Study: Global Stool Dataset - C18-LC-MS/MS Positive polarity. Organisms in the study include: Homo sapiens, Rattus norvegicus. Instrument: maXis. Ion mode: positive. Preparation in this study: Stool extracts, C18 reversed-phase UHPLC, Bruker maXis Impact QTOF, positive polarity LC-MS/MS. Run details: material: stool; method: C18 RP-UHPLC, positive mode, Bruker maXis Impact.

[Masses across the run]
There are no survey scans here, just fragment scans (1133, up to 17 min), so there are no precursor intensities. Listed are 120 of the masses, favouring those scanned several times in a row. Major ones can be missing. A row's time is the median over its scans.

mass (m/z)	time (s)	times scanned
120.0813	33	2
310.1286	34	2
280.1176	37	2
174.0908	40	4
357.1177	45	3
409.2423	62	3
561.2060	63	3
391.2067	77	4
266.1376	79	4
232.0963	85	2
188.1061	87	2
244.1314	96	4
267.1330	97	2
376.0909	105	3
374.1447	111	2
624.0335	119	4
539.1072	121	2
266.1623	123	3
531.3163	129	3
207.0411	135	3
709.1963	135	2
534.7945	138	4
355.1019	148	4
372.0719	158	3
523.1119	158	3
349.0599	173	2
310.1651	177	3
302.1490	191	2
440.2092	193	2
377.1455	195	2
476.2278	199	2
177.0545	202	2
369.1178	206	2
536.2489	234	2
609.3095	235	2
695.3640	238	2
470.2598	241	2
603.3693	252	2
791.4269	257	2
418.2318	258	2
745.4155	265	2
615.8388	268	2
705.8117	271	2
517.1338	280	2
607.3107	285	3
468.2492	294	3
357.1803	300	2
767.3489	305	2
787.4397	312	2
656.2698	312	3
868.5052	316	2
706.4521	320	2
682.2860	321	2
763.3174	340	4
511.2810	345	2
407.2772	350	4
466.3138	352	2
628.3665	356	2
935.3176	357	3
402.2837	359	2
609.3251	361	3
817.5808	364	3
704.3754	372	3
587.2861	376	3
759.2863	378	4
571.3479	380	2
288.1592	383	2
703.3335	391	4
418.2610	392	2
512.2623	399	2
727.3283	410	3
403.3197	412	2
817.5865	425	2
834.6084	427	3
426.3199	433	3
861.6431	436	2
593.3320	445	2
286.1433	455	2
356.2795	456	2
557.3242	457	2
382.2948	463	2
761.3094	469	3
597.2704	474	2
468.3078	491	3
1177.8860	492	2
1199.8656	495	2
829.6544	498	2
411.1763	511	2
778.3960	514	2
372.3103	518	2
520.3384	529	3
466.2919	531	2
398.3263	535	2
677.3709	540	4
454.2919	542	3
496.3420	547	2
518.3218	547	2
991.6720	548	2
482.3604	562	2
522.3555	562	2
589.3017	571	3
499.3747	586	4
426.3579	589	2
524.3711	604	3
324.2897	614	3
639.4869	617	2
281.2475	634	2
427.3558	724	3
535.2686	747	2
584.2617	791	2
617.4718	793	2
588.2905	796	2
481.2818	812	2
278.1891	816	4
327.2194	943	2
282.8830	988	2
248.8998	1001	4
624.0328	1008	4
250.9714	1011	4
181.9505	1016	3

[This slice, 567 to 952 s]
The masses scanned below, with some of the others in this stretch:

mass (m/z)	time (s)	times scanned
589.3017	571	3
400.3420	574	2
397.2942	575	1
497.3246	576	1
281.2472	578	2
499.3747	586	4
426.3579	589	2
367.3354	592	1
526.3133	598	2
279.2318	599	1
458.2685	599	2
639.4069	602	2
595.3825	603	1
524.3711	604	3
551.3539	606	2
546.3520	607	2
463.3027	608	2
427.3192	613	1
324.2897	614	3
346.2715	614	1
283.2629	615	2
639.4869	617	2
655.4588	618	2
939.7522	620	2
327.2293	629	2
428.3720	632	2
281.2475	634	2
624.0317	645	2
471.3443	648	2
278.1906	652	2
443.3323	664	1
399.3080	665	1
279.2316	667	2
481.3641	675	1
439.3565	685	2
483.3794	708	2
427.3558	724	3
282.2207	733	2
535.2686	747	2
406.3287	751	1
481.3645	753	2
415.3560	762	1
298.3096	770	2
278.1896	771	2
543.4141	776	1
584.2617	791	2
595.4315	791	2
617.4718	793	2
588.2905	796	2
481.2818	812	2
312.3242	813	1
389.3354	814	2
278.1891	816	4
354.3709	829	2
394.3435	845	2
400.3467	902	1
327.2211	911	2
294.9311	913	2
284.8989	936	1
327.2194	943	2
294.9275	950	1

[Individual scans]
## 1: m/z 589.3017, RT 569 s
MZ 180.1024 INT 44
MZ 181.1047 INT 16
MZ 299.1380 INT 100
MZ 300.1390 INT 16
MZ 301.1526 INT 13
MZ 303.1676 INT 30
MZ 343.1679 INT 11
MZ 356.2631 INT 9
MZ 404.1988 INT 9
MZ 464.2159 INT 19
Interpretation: Ion C33H41N4O6+, likely [M+H]+ of C33H40N4O6; structure open. Class: Tetrapyrroles and derivatives.
Peak formulas, by exact mass:
464.2159 C26H30N3O5+ loss of C7H11NO
343.1679 C24H23O2+
303.1676 C17H23N2O3+
301.1526 C17H21N2O3+
299.1380 C17H19N2O3+
180.1024 C10H14NO2+

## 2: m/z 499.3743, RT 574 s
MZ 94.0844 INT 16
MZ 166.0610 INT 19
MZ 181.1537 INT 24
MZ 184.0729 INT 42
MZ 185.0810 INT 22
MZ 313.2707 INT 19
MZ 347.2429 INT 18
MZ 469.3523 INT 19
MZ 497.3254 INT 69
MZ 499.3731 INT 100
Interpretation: Unknown.

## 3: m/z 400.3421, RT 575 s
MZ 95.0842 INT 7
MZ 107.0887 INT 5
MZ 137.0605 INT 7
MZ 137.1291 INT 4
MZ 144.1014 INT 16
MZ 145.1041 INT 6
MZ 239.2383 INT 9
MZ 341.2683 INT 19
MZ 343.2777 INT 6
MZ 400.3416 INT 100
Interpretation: Composition C23H46NO4+; not identified further.

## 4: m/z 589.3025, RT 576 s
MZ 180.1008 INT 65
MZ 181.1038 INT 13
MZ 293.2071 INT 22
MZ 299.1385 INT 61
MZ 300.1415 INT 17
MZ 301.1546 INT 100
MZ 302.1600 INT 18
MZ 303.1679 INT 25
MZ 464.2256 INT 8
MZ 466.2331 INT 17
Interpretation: Ion C33H41N4O6+, likely [M+H]+ of C33H40N4O6; structure open. Class: Tetrapyrroles and derivatives.
Peak formulas, by exact mass:
466.2331 C26H32N3O5+ loss of C7H9NO
303.1679 C17H23N2O3+
301.1546 C17H21N2O3+
299.1385 C17H19N2O3+
293.2071 C13H29N2O5+
180.1008 C10H14NO2+

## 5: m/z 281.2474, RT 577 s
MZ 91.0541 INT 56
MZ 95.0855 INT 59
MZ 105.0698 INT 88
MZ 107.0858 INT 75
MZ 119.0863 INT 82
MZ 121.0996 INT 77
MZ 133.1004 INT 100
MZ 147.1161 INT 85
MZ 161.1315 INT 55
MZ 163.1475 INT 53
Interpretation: Composition C18H33O2+; not identified further. Class: Fatty Acyls. A better scan would help confirm this.
Peak formulas, by exact mass:
163.1475 C12H19+ loss of C6H14O2
147.1161 C11H15+
133.1004 C10H13+
107.0858 C8H11+ loss of C10H22O2
105.0698 C8H9+
95.0855 C7H11+ loss of C11H22O2
91.0541 C7H7+

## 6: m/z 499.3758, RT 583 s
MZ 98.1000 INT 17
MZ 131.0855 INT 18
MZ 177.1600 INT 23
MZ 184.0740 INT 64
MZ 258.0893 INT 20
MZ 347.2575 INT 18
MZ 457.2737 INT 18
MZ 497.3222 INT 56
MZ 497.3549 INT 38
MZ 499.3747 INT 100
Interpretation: Fragments with one fitting formula: 131.0855 C10H11+.

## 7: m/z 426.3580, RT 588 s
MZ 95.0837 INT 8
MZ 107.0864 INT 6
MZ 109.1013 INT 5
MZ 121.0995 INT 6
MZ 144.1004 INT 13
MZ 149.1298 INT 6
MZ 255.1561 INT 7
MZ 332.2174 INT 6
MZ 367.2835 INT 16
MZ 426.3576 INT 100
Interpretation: Tentative composition C25H48NO4+.

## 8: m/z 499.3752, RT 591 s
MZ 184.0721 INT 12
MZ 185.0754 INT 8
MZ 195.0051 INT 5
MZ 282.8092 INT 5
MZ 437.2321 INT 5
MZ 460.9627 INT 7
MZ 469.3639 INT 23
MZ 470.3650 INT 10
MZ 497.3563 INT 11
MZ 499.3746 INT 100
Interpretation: Precursor loses CH2O to 469.3639.

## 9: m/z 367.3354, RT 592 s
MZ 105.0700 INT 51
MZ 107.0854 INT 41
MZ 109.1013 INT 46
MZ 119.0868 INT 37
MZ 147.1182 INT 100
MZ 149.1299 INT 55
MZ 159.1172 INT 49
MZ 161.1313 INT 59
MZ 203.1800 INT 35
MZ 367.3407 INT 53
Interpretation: Fragments with one fitting formula: 161.1313 C12H17+, 159.1172 C12H15+, 109.1013 C8H13+, 107.0854 C8H11+, 105.0700 C8H9+.

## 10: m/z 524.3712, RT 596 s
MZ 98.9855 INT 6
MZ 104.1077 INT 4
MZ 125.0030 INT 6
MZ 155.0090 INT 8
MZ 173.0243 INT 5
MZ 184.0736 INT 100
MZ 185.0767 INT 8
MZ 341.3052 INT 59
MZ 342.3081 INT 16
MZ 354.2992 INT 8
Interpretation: Lipid: LPC 18:0 (C26H54NO7P, [M+H]+).
Peak formulas, by exact mass:
354.2992 C21H40NO3+
341.3052 C21H41O3+ loss of C5H14NO4P
184.0736 C5H15NO4P+
155.0090 C3H8O5P+
104.1077 C5H14NO+

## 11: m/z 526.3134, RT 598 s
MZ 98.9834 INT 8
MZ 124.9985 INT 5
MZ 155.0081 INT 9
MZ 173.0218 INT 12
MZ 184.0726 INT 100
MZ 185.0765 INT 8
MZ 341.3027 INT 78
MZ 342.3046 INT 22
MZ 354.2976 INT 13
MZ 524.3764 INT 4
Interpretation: A weak lead: LPS 18:0, C24H48NO9P, [M+H]+.
Peak formulas, by exact mass:
354.2976 C21H40NO3+ loss of C3H9O6P
341.3027 C21H41O3+ loss of C3H8NO6P
184.0726 C5H15NO4P+
124.9985 C2H6O4P+
98.9834 H4O4P+

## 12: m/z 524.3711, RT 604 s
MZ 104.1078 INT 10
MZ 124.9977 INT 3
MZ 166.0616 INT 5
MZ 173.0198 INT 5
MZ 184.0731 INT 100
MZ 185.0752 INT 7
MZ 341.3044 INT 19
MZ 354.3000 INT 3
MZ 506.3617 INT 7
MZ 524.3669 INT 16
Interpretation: Lipid: LPC 18:0 (C26H54NO7P, [M+H]+).
Peak formulas, by exact mass:
524.3669 precursor
506.3617 C26H53NO6P+ loss of H2O
341.3044 C21H41O3+ loss of C5H14NO4P
184.0731 C5H15NO4P+
173.0198 C3H10O6P+
166.0616 C5H13NO3P+

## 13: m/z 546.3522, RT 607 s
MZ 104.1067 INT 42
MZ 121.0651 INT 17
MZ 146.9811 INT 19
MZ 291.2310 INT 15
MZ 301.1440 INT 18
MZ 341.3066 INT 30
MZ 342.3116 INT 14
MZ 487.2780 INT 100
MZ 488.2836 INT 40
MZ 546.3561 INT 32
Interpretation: Appears at about the same time as scan 10, and together they fit one molecule, C26H54NO7P, as [M+H]+ there and [M+Na]+ here. A weak lead: LPC 18:0, C26H54NO7P, [M+Na]+.
Peak formulas, by exact mass:
546.3561 precursor
487.2780 C23H45NaO7P+ loss of C3H9N
341.3066 C24H39N+•
291.2310 C19H31O2+
146.9811 C2H5NaO4P+
121.0651 C8H9O+
104.1067 C5H14NO+

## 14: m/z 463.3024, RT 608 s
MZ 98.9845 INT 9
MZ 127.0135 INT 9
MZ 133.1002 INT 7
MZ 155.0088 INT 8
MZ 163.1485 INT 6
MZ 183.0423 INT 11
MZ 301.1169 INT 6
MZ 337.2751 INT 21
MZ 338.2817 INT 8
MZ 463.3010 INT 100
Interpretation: Fragments with one fitting formula: 163.1485 C12H19+, 133.1002 C10H13+.

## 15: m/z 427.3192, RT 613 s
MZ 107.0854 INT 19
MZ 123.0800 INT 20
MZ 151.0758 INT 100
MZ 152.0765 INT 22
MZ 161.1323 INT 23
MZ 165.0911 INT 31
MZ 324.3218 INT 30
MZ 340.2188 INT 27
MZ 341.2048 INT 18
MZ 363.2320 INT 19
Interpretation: Tentative composition C28H43O3+. Some main peaks are unassigned, so the spectrum may be mixed.

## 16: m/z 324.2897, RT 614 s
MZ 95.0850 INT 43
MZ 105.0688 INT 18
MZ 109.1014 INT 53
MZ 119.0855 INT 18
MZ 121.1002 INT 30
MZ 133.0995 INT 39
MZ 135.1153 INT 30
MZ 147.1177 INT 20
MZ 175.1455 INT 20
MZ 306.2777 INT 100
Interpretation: A weak lead: NAE 18:2, C20H37NO2, [M+H]+.
Peak formulas, by exact mass:
306.2777 C20H36NO+ loss of H2O
121.1002 C9H13+
119.0855 C9H11+
109.1014 C8H13+
105.0688 C8H9+
95.0850 C7H11+

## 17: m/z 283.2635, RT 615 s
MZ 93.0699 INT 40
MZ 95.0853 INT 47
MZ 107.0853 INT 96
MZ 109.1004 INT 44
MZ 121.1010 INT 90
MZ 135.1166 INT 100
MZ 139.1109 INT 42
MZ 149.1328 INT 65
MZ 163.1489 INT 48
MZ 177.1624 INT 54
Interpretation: Ion C18H35O2+, likely [M+H]+ of C18H34O2; structure open. Class: Fatty Acyls.
Peak formulas, by exact mass:
149.1328 C11H17+
139.1109 C9H15O+ loss of C9H20O
135.1166 C10H15+
121.1010 C9H13+
109.1004 C8H13+ loss of C10H22O2
107.0853 C8H11+
95.0853 C7H11+ loss of C11H24O2
93.0699 C7H9+

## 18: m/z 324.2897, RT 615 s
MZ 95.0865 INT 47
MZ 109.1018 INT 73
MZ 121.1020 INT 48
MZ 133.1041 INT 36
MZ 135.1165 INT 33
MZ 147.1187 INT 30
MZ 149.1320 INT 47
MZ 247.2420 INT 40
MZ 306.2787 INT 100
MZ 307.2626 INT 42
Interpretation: A weak lead: NAE 18:2, C20H37NO2, [M+H]+.
Peak formulas, by exact mass:
307.2626 C20H35O2+ loss of NH3
306.2787 C20H36NO+ loss of H2O
247.2420 C18H31+ loss of C2H7NO2
149.1320 C11H17+ loss of C9H21NO2
135.1165 C10H15+ loss of C10H23NO2
109.1018 C8H13+

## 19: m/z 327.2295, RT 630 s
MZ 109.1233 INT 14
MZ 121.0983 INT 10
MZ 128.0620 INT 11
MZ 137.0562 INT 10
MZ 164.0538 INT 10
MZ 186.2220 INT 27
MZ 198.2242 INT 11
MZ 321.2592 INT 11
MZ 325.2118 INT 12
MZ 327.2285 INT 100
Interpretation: Tentative composition C20H32NaO2+. A better scan would help confirm this.

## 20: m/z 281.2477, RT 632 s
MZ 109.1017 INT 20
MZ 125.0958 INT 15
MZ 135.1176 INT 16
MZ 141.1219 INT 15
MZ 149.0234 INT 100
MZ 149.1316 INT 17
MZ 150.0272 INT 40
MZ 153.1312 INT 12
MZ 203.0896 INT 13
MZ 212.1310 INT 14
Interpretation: Tentative composition C18H33O2+. Some main peaks are unassigned, so the spectrum may be mixed.

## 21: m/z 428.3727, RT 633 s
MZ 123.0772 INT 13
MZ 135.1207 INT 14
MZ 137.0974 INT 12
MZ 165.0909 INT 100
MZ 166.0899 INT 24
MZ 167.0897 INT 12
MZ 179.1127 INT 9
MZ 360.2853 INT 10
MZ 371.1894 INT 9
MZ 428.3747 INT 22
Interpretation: Tentative composition C25H50NO4+.
Peak formulas, by exact mass:
428.3747 precursor
165.0909 C10H13O2+

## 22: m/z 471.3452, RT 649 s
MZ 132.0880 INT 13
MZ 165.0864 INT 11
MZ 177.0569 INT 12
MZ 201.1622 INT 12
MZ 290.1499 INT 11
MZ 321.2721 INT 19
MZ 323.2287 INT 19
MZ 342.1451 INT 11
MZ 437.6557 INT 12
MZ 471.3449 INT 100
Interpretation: Tentative composition C30H47O4+. Some main peaks are unassigned, so the spectrum may be mixed.

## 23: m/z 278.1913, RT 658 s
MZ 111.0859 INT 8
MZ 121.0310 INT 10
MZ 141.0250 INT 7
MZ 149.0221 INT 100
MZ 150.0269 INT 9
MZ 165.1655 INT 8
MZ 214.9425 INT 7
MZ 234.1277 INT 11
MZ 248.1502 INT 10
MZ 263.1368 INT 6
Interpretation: Tentative composition C20H24N+. A better scan would help confirm this. Some main peaks are unassigned, so the spectrum may be mixed.

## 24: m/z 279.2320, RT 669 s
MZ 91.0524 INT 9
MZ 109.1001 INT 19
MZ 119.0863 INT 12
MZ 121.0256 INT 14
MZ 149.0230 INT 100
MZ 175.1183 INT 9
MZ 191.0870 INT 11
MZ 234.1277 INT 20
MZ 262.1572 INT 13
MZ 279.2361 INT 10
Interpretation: Tentative composition C18H31O2+. Some main peaks are unassigned, so the spectrum may be mixed.

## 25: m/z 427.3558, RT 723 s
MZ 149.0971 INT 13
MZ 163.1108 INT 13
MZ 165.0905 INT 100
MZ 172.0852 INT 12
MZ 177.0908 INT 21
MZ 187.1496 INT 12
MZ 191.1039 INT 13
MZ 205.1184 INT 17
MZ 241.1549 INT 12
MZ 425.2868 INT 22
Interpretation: Composition C29H47O2+; not identified further. Class: Prenol lipids.
Peak formulas, by exact mass:
177.0908 C11H13O2+
165.0905 C10H13O2+
163.1108 C11H15O+

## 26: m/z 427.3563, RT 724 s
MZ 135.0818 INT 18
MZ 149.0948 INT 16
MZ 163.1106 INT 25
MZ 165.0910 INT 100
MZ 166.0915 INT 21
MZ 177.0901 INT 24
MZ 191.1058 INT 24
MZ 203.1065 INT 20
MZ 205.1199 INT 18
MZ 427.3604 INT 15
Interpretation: Composition C29H47O2+; not identified further. Class: Prenol lipids.
Peak formulas, by exact mass:
427.3604 precursor
203.1065 C13H15O2+
191.1058 C12H15O2+
177.0901 C11H13O2+
165.0910 C10H13O2+
163.1106 C11H15O+
149.0948 C10H13O+
Structure candidates for C29H46O2 [M+H]+, most likely first:
CC(C)=CCCC(C)=CCCC(C)CCCC1(C)CCc2c(C)c(O)c(C)c(C)c2O1: 12%
CC(C)=CCCC(C)CCCC(C)=CCCC1(C)CCc2c(C)c(O)c(C)c(C)c2O1 (in silico): 4%
other: 84%

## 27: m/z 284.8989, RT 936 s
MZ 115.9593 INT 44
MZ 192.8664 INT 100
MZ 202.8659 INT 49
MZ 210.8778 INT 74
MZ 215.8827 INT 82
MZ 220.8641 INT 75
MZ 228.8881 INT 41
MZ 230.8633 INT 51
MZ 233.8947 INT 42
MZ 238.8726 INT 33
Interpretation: Reads as inorganic or metal-containing ion.

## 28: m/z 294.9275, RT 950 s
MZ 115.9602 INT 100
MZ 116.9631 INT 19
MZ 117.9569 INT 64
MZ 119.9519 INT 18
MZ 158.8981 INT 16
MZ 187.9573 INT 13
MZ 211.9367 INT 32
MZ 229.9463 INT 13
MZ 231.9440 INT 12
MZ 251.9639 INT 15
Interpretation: Reads as inorganic or metal-containing ion.

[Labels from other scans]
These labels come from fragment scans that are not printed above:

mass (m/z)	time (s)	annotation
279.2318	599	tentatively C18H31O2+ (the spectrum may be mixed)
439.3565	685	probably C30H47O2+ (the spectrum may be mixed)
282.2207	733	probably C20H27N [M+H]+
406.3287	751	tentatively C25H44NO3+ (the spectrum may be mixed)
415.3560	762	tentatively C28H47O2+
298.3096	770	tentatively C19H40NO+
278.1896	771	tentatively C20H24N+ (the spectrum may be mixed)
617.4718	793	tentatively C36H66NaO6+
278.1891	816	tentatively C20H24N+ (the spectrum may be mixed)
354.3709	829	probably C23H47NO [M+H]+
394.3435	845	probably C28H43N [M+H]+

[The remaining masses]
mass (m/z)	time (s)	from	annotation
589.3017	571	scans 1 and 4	probably C33H40N4O6 [M+H]+
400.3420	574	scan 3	probably C23H46NO4+
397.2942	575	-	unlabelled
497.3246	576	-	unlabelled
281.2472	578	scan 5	probably C18H33O2+
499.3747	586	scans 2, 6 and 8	unlabelled
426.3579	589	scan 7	tentatively C25H48NO4+
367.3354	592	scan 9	unlabelled
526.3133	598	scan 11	tentatively LPS 18:0, C24H48NO9P [M+H]+
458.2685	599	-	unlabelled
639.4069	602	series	likely a PEG-type polymer or detergent, in a series 44.026 Da apart in neutral mass
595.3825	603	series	likely a PEG-type polymer or detergent, in a series 44.026 Da apart in neutral mass
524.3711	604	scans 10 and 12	LPC 18:0, C26H54NO7P [M+H]+
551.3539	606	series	likely a PEG-type polymer or detergent, in a series 44.026 Da apart in neutral mass
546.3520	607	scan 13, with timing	probably [M+Na]+ of the molecule that gives 524.3711 (LPC 18:0)
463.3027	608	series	likely a PEG-type polymer or detergent, in a series 44.026 Da apart in neutral mass
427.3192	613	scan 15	tentatively C28H43O3+ (the spectrum may be mixed)
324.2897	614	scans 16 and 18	tentatively NAE 18:2, C20H37NO2 [M+H]+
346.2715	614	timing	probably [M+Na]+ of the molecule that gives 324.2897 (tentatively NAE 18:2)
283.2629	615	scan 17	probably C18H34O2 [M+H]+
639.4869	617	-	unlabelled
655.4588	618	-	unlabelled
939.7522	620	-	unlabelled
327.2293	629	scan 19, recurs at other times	tentatively C20H32NaO2+ (perhaps background, or a peak's tail)
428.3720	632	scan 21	tentatively C25H50NO4+
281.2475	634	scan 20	tentatively C18H33O2+ (the spectrum may be mixed)
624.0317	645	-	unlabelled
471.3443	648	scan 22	tentatively C30H47O4+ (the spectrum may be mixed)
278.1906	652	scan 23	tentatively C20H24N+ (the spectrum may be mixed)
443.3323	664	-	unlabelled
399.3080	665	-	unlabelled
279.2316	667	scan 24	tentatively C18H31O2+ (the spectrum may be mixed)
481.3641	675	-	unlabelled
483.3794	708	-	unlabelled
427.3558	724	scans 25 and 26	C29H47O2+
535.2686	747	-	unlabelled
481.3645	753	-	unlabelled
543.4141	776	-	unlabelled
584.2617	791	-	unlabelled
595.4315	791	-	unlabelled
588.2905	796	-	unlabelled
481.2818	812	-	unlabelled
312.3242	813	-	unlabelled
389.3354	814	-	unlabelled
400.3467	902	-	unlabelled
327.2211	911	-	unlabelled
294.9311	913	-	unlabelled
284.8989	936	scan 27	probably an inorganic or metal-containing ion
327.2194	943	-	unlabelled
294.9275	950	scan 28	probably an inorganic or metal-containing ion

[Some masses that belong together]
- At 604 s, 2 masses probably come from one molecule, LPC 18:0 (C26H54NO7P): 524.3711 [M+H]+ and 546.3520 [M+Na]+.
- At 614 s, 2 masses probably come from one molecule, tentatively NAE 18:2 (C20H37NO2): 324.2897 [M+H]+ and 346.2715 [M+Na]+.